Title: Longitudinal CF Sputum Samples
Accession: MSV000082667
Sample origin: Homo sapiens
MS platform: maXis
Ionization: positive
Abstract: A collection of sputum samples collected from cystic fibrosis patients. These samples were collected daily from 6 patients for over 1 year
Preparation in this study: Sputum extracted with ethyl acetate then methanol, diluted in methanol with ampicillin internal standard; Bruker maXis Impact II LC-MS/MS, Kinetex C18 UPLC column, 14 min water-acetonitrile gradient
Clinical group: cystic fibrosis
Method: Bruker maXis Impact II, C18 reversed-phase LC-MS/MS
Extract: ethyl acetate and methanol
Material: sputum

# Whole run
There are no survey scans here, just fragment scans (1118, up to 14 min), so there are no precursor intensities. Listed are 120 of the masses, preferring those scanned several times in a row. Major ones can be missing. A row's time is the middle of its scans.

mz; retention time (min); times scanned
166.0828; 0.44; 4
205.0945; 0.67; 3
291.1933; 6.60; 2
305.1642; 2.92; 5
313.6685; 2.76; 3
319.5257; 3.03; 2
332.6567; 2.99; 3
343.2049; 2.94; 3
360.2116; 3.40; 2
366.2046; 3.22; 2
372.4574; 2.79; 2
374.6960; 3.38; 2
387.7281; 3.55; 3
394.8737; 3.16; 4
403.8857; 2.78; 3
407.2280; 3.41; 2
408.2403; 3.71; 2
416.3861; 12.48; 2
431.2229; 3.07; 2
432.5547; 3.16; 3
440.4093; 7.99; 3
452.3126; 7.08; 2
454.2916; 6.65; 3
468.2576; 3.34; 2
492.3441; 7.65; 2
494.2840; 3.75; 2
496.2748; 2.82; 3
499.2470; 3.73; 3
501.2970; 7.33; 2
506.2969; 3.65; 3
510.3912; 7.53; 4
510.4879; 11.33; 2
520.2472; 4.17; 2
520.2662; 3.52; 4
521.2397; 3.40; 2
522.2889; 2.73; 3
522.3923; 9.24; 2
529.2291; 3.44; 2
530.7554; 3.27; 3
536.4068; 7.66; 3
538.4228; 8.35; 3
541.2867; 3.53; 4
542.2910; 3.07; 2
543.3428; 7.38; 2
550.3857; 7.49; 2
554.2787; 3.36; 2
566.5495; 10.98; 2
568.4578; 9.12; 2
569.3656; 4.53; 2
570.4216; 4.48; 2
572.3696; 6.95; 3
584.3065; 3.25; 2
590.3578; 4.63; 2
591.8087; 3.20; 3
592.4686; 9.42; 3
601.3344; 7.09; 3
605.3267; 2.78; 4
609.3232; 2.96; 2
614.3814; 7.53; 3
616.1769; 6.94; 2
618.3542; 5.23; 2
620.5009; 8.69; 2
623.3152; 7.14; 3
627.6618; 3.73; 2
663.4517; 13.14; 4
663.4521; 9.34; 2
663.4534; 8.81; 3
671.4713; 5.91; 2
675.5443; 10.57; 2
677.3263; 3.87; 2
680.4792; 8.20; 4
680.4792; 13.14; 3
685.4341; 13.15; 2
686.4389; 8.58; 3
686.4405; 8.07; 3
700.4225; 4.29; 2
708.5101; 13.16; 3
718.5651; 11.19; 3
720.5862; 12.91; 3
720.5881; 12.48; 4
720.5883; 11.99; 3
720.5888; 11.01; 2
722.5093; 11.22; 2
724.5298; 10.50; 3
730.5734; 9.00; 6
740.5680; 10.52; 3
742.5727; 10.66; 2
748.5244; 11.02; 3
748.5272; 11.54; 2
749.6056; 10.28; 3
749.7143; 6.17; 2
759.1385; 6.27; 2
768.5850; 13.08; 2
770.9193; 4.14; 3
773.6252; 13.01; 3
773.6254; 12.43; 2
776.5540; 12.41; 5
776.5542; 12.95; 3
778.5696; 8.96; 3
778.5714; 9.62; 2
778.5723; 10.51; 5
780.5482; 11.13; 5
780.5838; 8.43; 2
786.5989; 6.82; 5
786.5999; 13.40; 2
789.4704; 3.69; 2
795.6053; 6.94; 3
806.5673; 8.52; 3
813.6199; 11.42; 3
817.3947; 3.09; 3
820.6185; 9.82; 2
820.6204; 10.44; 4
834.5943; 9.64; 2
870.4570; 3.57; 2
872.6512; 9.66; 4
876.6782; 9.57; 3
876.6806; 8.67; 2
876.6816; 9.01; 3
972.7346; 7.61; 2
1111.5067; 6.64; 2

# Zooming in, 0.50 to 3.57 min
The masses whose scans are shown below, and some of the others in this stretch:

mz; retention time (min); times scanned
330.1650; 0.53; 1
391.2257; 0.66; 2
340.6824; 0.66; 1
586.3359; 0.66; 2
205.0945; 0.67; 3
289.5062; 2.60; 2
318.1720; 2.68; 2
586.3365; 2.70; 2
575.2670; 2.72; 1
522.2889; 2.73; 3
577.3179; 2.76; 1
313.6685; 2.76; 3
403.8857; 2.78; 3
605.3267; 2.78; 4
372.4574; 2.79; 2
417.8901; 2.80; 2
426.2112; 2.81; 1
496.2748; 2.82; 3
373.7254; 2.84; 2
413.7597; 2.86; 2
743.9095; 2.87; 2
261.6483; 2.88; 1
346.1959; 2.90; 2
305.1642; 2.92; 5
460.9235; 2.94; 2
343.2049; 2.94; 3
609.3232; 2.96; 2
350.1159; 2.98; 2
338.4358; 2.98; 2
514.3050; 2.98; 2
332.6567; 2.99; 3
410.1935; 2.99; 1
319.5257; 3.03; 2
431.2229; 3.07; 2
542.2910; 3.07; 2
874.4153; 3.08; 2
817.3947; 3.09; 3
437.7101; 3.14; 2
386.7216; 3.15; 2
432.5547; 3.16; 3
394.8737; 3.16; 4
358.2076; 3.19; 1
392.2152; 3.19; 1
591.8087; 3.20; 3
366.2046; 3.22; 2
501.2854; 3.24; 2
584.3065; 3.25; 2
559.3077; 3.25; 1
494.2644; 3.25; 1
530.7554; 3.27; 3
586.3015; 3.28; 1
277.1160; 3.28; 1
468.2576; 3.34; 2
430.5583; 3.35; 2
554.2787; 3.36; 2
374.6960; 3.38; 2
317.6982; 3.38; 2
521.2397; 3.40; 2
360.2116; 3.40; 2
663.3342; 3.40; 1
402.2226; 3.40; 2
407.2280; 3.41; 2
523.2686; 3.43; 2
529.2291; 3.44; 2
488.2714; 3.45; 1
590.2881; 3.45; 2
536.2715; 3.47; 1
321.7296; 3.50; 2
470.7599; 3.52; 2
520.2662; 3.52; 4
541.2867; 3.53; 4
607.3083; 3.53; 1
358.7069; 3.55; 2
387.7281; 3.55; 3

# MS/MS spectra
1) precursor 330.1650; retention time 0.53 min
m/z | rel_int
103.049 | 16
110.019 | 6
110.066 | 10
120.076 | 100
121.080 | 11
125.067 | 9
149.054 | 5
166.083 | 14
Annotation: Best ion formula, uncertain: C14H24N3O6+. Confidence 0.73.
Peaks:
  166.083 = C4H12N3O4+ (C10H12O2 lost)
  149.054 = C4H9N2O4+ (C10H15NO2 lost)
  120.076 = C3H10N3O2+
  103.049 = C3H7N2O2+

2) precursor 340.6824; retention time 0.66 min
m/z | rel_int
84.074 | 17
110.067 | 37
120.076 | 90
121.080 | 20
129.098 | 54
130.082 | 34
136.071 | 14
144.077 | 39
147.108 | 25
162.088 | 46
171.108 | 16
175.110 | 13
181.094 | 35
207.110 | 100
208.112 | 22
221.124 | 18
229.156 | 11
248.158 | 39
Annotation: No confident formula. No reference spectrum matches.

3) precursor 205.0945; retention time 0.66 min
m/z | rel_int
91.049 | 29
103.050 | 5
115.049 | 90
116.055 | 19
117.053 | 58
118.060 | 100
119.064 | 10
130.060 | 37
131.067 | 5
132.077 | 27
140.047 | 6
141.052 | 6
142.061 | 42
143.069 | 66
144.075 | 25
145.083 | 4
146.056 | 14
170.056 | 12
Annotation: Formula candidates: C6H13N4O4+, score 0.20. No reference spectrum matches.

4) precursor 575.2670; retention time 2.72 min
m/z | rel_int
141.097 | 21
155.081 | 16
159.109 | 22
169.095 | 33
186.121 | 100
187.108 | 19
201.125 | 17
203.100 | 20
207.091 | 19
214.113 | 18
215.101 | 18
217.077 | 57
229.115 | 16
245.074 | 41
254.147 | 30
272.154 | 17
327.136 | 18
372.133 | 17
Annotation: Ion C23H39N6O11+, likely [M+H]+ of C23H38N6O11; structure open. A better scan would help confirm this. Confidence 0.73.
Structure candidates for C23H38N6O11 [M+H]+, most likely first:
  0.15 CC(C)C(NC(=O)C(CCC(=O)O)NC(=O)C(CC(=O)O)NC(=O)C(NC(=O)C(N)CC(N)=O)C(C)C)C(=O)O (in silico)
  0.85 other
Peaks:
  372.133 = C10H22N5O10+
  327.136 = C11H23N2O9+
  272.154 = C7H22N5O6+
  229.115 = C5H17N4O6+
  207.091 = C14H11N2+
  187.108 = C8H15N2O3+
  155.081 = C7H11N2O2+

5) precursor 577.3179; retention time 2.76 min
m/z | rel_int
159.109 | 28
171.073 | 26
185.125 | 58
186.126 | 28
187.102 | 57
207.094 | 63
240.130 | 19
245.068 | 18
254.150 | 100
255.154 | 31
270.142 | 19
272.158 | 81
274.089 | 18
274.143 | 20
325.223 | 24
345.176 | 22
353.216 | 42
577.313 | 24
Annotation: Ion C24H45N6O10+, likely [M+H]+ of C24H44N6O10; structure open. A better scan would help confirm this. Confidence 0.83.
Peaks:
  577.313 = C24H45N6O10+ (precursor)
  274.143 = C16H20NO3+
  254.150 = C12H20N3O3+
  240.130 = C6H18N5O5+

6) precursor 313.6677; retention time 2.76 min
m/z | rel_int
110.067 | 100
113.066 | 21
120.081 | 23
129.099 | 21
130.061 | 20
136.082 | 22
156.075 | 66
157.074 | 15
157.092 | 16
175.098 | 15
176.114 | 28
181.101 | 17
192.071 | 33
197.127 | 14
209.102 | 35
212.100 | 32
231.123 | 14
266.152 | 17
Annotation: No confident formula. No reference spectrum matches.

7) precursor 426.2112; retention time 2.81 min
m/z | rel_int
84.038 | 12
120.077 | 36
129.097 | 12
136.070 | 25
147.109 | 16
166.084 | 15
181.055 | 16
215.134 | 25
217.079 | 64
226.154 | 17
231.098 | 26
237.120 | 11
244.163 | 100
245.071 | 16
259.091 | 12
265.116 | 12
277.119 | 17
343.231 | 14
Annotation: Best ion formula, uncertain: C22H28N5O4+. A better scan would help confirm this. Confidence 0.68.
Peaks:
  277.119 = C14H17N2O4+ (C8H11N3 lost)
  244.163 = C11H22N3O3+ (C11H6N2O lost)
  226.154 = C11H20N3O2+
  120.077 = C3H10N3O2+

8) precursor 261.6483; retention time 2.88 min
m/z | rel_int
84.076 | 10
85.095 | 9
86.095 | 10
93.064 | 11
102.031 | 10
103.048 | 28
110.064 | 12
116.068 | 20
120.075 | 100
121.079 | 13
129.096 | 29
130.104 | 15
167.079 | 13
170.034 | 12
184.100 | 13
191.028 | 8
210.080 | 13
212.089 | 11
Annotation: No confident formula. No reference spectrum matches.

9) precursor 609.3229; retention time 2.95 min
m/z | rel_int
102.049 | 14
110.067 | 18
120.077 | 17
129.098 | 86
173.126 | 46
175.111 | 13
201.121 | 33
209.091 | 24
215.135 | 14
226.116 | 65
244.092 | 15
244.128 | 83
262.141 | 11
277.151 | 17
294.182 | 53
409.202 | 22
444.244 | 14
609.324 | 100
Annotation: Ion C28H45N6O9+, likely [M+H]+ of C28H44N6O9; structure open. A better scan would help confirm this. Confidence 0.91.
Structure candidates for C28H44N6O9 [M+H]+, most likely first:
  0.06 CC(C)CC(NC(=O)C(N)CO)C(=O)NC(CC(=O)O)C(=O)NC(CCCCN)C(=O)NC(Cc1ccccc1)C(=O)O (in silico)
  0.05 CCC(C)C(NC(=O)C(N)CO)C(=O)NC(CC(=O)O)C(=O)NC(CCCCN)C(=O)NC(Cc1ccccc1)C(=O)O (in silico)
  0.89 other
Peaks:
  609.324 = C28H45N6O9+ (precursor)
  444.244 = C19H34N5O7+ (C9H11NO2 lost)
  277.151 = C10H21N4O5+
  244.128 = C10H18N3O4+
  244.092 = C9H14N3O5+
  209.091 = C10H13N2O3+
  175.111 = C12H15O+
  120.077 = C3H10N3O2+

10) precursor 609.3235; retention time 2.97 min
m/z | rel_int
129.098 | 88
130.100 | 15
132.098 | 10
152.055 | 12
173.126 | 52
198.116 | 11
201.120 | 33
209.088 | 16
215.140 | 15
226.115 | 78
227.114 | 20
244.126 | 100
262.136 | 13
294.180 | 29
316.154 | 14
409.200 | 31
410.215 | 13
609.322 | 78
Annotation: Ion C28H45N6O9+, likely [M+H]+ of C28H44N6O9; structure open. Confidence 0.93.
Structure candidates for C28H44N6O9 [M+H]+, most likely first:
  0.07 CC(C)CC(NC(=O)C(N)CO)C(=O)NC(CC(=O)O)C(=O)NC(CCCCN)C(=O)NC(Cc1ccccc1)C(=O)O (in silico)
  0.06 CCC(C)C(NC(=O)C(N)CO)C(=O)NC(CC(=O)O)C(=O)NC(CCCCN)C(=O)NC(Cc1ccccc1)C(=O)O (in silico)
  0.87 other
Peaks:
  609.322 = C28H45N6O9+ (precursor)
  294.180 = C15H24N3O3+
  215.140 = C10H19N2O3+
  209.088 = C5H13N4O5+

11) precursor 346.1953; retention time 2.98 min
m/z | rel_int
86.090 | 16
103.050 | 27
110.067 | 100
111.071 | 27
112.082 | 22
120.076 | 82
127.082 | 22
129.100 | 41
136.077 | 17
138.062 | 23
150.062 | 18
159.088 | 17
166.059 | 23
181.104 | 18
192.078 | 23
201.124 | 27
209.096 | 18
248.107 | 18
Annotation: Composition C15H28N3O6+; not identified further. A better scan would help confirm this.

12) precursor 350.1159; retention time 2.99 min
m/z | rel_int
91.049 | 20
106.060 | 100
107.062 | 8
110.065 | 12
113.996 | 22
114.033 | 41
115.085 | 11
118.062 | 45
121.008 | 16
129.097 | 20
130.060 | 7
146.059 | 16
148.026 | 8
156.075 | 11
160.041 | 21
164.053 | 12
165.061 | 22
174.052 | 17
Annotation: Tentatively Ampicillin, CC1(C)SC2C(NC(=O)C(N)c3ccccc3)C(=O)N2C1C(=O)O or a related isomer (C16H19N3O4S, [M+H]+). Confidence 0.51.
Structure candidates for C16H19N3O4S [M+H]+, most likely first:
  0.37 Ampicillin, CC1(C)SC2C(NC(=O)C(N)c3ccccc3)C(=O)N2C1C(=O)O
  0.63 other
Peaks:
  164.053 = C9H10NS+ (C7H10N2O4 lost)
  160.041 = C6H10NO2S+ (C10H10N2O2 lost)
  146.059 = C9H8NO+
  130.060 = C4H8N3O2+
  121.008 = C2H5N2O2S+
  118.062 = C3H8N3O2+
  91.049 = C2H7N2O2+

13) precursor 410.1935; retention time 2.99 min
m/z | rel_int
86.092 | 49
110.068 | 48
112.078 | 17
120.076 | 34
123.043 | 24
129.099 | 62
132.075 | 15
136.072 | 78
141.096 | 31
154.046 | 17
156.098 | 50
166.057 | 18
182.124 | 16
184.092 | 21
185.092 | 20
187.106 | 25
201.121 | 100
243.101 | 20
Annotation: Ion C19H28N3O7+, likely [M+H]+ of C19H27N3O7; structure open. A better scan would help confirm this. Confidence 0.74.
Peaks:
  243.101 = C15H15O3+ (C4H13N3O4 lost)
  201.121 = C9H17N2O3+
  187.106 = C8H15N2O3+
  185.092 = C8H13N2O3+
  184.092 = C4H14N3O5+
  136.072 = C3H10N3O3+
  132.075 = C4H10N3O2+
  120.076 = C3H10N3O2+

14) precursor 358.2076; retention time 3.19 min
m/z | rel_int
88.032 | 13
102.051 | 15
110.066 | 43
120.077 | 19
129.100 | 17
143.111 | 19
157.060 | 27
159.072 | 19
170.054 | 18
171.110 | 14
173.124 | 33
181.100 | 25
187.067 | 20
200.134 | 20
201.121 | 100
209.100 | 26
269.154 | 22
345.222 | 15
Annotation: By mass alone: 170.054 C6H8N3O3+. No confident formula. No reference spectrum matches.

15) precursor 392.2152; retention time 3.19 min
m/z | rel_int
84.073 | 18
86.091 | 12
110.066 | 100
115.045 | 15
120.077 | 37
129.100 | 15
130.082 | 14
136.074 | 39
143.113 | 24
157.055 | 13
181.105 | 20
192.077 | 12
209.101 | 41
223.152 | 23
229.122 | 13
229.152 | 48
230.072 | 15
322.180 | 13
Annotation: Best ion formula, uncertain: C20H30N3O5+. A better scan would help confirm this.

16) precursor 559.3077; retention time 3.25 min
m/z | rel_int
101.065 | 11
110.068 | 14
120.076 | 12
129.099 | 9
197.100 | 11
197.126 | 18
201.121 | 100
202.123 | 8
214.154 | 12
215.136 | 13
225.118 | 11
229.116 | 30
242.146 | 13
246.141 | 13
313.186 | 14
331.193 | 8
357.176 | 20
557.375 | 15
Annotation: Ion C24H43N6O9+, likely [M+H]+ of C24H42N6O9; structure open. Confidence 0.71.
Peaks:
  357.176 = C15H25N4O6+
  331.193 = C9H27N6O7+
  242.146 = C6H20N5O5+
  225.118 = C6H17N4O5+
  214.154 = C10H20N3O2+
  120.076 = C3H10N3O2+

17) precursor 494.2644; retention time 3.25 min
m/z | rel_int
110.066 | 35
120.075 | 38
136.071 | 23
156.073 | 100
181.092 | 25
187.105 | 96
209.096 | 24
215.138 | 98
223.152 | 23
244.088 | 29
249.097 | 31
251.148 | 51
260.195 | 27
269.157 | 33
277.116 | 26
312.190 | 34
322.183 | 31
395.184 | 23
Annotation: Best ion formula, uncertain: C23H36N5O7+. A better scan would help confirm this. Confidence 0.76.
Peaks:
  322.183 = C14H28NO7+ (C9H8N4 lost)
  312.190 = C15H26N3O4+ (C8H10N2O3 lost)
  277.116 = C14H17N2O4+
  260.195 = C12H26N3O3+
  215.138 = C10H19N2O3+
  209.096 = C15H13O+
  181.092 = C4H13N4O4+
  136.071 = C3H10N3O3+

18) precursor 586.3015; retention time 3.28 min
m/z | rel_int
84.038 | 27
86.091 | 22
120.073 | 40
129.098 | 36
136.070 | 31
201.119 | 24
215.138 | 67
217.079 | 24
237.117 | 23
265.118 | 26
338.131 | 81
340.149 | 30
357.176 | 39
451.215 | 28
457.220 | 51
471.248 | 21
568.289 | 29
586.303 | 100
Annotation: Mass differences fit H2O to 568.289. No confident formula. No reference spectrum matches.

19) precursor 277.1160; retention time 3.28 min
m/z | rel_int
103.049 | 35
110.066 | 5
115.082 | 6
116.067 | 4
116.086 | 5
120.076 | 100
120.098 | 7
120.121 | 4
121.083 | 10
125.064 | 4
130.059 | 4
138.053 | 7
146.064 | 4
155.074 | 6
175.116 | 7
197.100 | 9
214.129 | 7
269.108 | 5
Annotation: Composition C14H17N2O4+; not identified further. A better scan would help confirm this. Much of the strong signal is not assigned to this ion.

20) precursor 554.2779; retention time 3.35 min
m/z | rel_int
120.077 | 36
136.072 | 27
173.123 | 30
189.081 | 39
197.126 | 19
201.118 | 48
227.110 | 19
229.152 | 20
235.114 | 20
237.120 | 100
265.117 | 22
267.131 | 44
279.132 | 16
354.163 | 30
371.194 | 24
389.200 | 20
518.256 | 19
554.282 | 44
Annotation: Best ion formula, uncertain: C25H40N5O9+. A better scan would help confirm this. Confidence 0.75.
Structure candidates for C25H39N5O9 [M+H]+, most likely first:
  0.05 CC(C)CC(NC(=O)C(NC(=O)C(Cc1ccc(O)cc1)NC(=O)C(N)CO)C(C)O)C(=O)NC(C)C(=O)O
  0.04 CC(C)C(NC(=O)C(NC(=O)C(N)CO)C(C)O)C(=O)NC(C(=O)NC(Cc1ccccc1)C(=O)O)C(C)O (in silico)
  0.03 CC(C)CC(NC(=O)C(CO)NC(=O)C(N)Cc1ccccc1)C(=O)NC(CO)C(=O)NC(C(=O)O)C(C)O
  0.88 other
Peaks:
  554.282 = C25H40N5O9+ (precursor)
  518.256 = C25H36N5O7+ (2 H2O lost)
  389.200 = C16H29N4O7+ (C9H11NO2 lost)
  265.117 = C13H17N2O4+
  197.126 = C5H17N4O4+
  136.072 = C3H10N3O3+
  120.077 = C3H10N3O2+

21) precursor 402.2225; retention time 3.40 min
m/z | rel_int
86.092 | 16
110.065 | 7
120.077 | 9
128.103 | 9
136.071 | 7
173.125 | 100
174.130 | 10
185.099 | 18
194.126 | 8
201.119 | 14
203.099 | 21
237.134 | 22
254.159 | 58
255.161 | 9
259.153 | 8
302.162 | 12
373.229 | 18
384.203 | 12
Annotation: Best ion formula, uncertain: C18H32N3O7+. A better scan would help confirm this. Much of the strong signal is not assigned to this ion.

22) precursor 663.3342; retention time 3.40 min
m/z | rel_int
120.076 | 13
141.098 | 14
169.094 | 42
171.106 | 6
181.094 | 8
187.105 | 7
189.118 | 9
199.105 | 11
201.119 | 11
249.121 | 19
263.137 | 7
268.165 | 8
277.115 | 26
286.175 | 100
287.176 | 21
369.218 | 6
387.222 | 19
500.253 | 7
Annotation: Ion C31H47N6O10+, likely [M+H]+ of C31H46N6O10; structure open. Confidence 0.90.
Structure candidates for C31H46N6O10 [M+H]+, most likely first:
  0.19 CC(NC(=O)C1CCCN1C(=O)C(NC(=O)C(Cc1ccccc1)NC(=O)C(N)CCC(=O)O)C(C)O)C(=O)NC(C(=O)O)C(C)C (in silico)
  0.81 other
Peaks:
  369.218 = C22H29N2O3+
  286.175 = C13H24N3O4+
  268.165 = C13H22N3O3+
  263.137 = C14H19N2O3+
  120.076 = C3H10N3O2+

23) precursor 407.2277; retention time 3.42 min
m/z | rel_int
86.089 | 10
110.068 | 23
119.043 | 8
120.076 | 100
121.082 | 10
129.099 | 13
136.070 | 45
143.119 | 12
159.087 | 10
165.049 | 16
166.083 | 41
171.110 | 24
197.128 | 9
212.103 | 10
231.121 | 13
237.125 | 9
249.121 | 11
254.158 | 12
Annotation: Ion C20H31N4O5+, likely [M+H]+ of C20H30N4O5; structure open. A better scan would help confirm this. Confidence 0.74.
Structure candidates for C20H30N4O5 [M+H]+, most likely first:
  0.10 CC(NC(=O)C(C)NC(=O)C(N)C(C)C)C(=O)NC(Cc1ccccc1)C(=O)O
  0.04 CC(N)C(=O)NC(C(=O)NC(C)C(=O)NC(Cc1ccccc1)C(=O)O)C(C)C
  0.86 other
Peaks:
  231.121 = C11H19O5+ (C9H12N4 lost)
  212.103 = C9H14N3O3+ (C11H17NO2 lost)
  197.128 = C10H17N2O2+
  166.083 = C4H12N3O4+
  165.049 = C4H9N2O5+
  159.087 = C5H11N4O2+
  143.119 = C7H15N2O+
  136.070 = C3H10N3O3+
  120.076 = C3H10N3O2+

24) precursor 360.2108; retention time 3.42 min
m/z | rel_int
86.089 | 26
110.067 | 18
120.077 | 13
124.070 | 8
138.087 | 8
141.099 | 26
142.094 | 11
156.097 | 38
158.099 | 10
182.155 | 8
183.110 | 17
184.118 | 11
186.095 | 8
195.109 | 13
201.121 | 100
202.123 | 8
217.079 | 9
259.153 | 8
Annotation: Best ion formula, uncertain: C16H30N3O6+. A better scan would help confirm this.

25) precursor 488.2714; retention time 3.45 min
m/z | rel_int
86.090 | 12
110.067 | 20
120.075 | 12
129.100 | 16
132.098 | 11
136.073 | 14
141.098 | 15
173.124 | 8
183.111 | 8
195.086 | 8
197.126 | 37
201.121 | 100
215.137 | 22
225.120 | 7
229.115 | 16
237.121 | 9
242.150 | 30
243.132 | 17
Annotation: Ion C21H38N5O8+, likely [M+H]+ of C21H37N5O8; structure open. Confidence 0.88.
Peaks:
  243.132 = C11H19N2O4+
  242.150 = C11H20N3O3+
  229.115 = C5H17N4O6+
  183.111 = C9H15N2O2+
  120.075 = C3H10N3O2+

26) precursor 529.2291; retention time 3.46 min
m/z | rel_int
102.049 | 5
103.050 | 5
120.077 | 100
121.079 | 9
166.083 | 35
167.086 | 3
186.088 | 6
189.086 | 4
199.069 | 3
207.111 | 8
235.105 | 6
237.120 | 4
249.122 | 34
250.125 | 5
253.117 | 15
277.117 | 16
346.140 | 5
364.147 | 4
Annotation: Ion C26H33N4O8+, likely [M+H]+ of C26H32N4O8; structure open. Confidence 0.99.
Structure candidates for C26H32N4O8 [M+H]+, most likely first:
  0.22 NC(Cc1ccccc1)C(=O)NC(CCC(=O)O)C(=O)NC(CO)C(=O)NC(Cc1ccccc1)C(=O)O (in silico)
  0.78 other
Peaks:
  364.147 = C17H22N3O6+ (C9H11NO2 lost)
  277.117 = C14H17N2O4+
  253.117 = C12H17N2O4+
  249.122 = C13H17N2O3+
  207.111 = C11H15N2O2+
  189.086 = C7H13N2O4+
  120.077 = C3H10N3O2+
  103.050 = C3H7N2O2+

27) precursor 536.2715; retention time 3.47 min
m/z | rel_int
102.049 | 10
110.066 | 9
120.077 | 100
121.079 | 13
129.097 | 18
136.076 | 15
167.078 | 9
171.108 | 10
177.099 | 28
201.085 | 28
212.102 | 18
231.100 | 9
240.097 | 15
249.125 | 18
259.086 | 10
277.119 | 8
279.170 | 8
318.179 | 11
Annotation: Best ion formula, uncertain: C25H38N5O8+. A better scan would help confirm this. Confidence 0.77.
Peaks:
  279.170 = C15H23N2O3+
  277.119 = C14H17N2O4+
  240.097 = C10H14N3O4+
  212.102 = C9H14N3O3+
  136.076 = C8H10NO+
  120.077 = C3H10N3O2+

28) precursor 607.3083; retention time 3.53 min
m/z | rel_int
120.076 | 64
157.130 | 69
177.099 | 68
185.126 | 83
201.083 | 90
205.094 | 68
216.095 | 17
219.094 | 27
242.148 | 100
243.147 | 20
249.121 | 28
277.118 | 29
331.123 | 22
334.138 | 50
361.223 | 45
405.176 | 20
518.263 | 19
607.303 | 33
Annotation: Ion C28H43N6O9+, likely [M+H]+ of C28H42N6O9; structure open. Confidence 0.80.
Structure candidates for C28H42N6O9 [M+H]+, most likely first:
  0.11 CC(C)CC(NC(=O)C(C)N)C(=O)NCC(=O)NC(Cc1ccccc1)C(=O)NC(CCC(=O)O)C(=O)NC(C)C(=O)O (in silico)
  0.89 other
Peaks:
  607.303 = C28H43N6O9+ (precursor)
  405.176 = C19H25N4O6+
  120.076 = C3H10N3O2+

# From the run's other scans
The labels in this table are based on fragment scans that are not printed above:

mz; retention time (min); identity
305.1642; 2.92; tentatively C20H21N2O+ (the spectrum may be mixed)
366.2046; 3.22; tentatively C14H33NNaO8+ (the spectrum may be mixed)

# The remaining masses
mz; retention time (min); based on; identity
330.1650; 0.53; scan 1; tentatively C14H24N3O6+
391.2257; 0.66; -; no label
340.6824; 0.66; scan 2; no label
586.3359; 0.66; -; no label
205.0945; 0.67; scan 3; no label
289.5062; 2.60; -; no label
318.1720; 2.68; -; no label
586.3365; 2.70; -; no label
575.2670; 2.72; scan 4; probably C23H38N6O11 [M+H]+
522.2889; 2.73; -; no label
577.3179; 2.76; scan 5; probably C24H44N6O10 [M+H]+
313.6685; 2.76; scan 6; no label
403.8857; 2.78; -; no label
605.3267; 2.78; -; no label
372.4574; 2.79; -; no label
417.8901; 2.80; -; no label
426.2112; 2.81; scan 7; tentatively C22H28N5O4+
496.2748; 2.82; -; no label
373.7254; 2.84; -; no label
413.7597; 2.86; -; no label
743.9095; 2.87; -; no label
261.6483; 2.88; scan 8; no label
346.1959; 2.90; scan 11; probably C15H28N3O6+
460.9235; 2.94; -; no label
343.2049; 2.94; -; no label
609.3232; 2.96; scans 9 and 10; probably C28H44N6O9 [M+H]+
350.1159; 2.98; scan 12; tentatively Ampicillin or an isomer, C16H19N3O4S [M+H]+
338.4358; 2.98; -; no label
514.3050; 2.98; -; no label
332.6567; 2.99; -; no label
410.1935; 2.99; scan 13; probably C19H27N3O7 [M+H]+
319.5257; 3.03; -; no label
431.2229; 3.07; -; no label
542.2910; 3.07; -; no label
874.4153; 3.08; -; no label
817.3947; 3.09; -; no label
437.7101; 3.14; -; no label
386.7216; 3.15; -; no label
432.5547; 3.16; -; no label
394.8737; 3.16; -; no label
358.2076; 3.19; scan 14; no label
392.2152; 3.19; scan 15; tentatively C20H30N3O5+
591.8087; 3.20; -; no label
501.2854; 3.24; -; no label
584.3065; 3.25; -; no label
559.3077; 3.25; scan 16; probably C24H42N6O9 [M+H]+
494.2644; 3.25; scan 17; tentatively C23H36N5O7+
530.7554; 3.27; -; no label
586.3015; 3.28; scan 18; no label
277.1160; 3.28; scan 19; probably C14H17N2O4+ (the spectrum may be mixed)
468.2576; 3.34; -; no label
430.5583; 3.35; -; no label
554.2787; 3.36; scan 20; tentatively C25H40N5O9+
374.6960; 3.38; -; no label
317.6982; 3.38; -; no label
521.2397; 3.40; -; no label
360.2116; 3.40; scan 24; tentatively C16H30N3O6+
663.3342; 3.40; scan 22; probably C31H46N6O10 [M+H]+
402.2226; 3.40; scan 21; tentatively C18H32N3O7+ (the spectrum may be mixed)
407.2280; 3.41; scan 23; probably C20H30N4O5 [M+H]+
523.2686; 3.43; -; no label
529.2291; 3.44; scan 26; probably C26H32N4O8 [M+H]+
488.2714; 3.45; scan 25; probably C21H37N5O8 [M+H]+
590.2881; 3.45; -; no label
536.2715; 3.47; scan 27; tentatively C25H38N5O8+
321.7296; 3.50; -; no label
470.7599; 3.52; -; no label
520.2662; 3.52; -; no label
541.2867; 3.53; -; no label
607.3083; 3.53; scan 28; probably C28H42N6O9 [M+H]+
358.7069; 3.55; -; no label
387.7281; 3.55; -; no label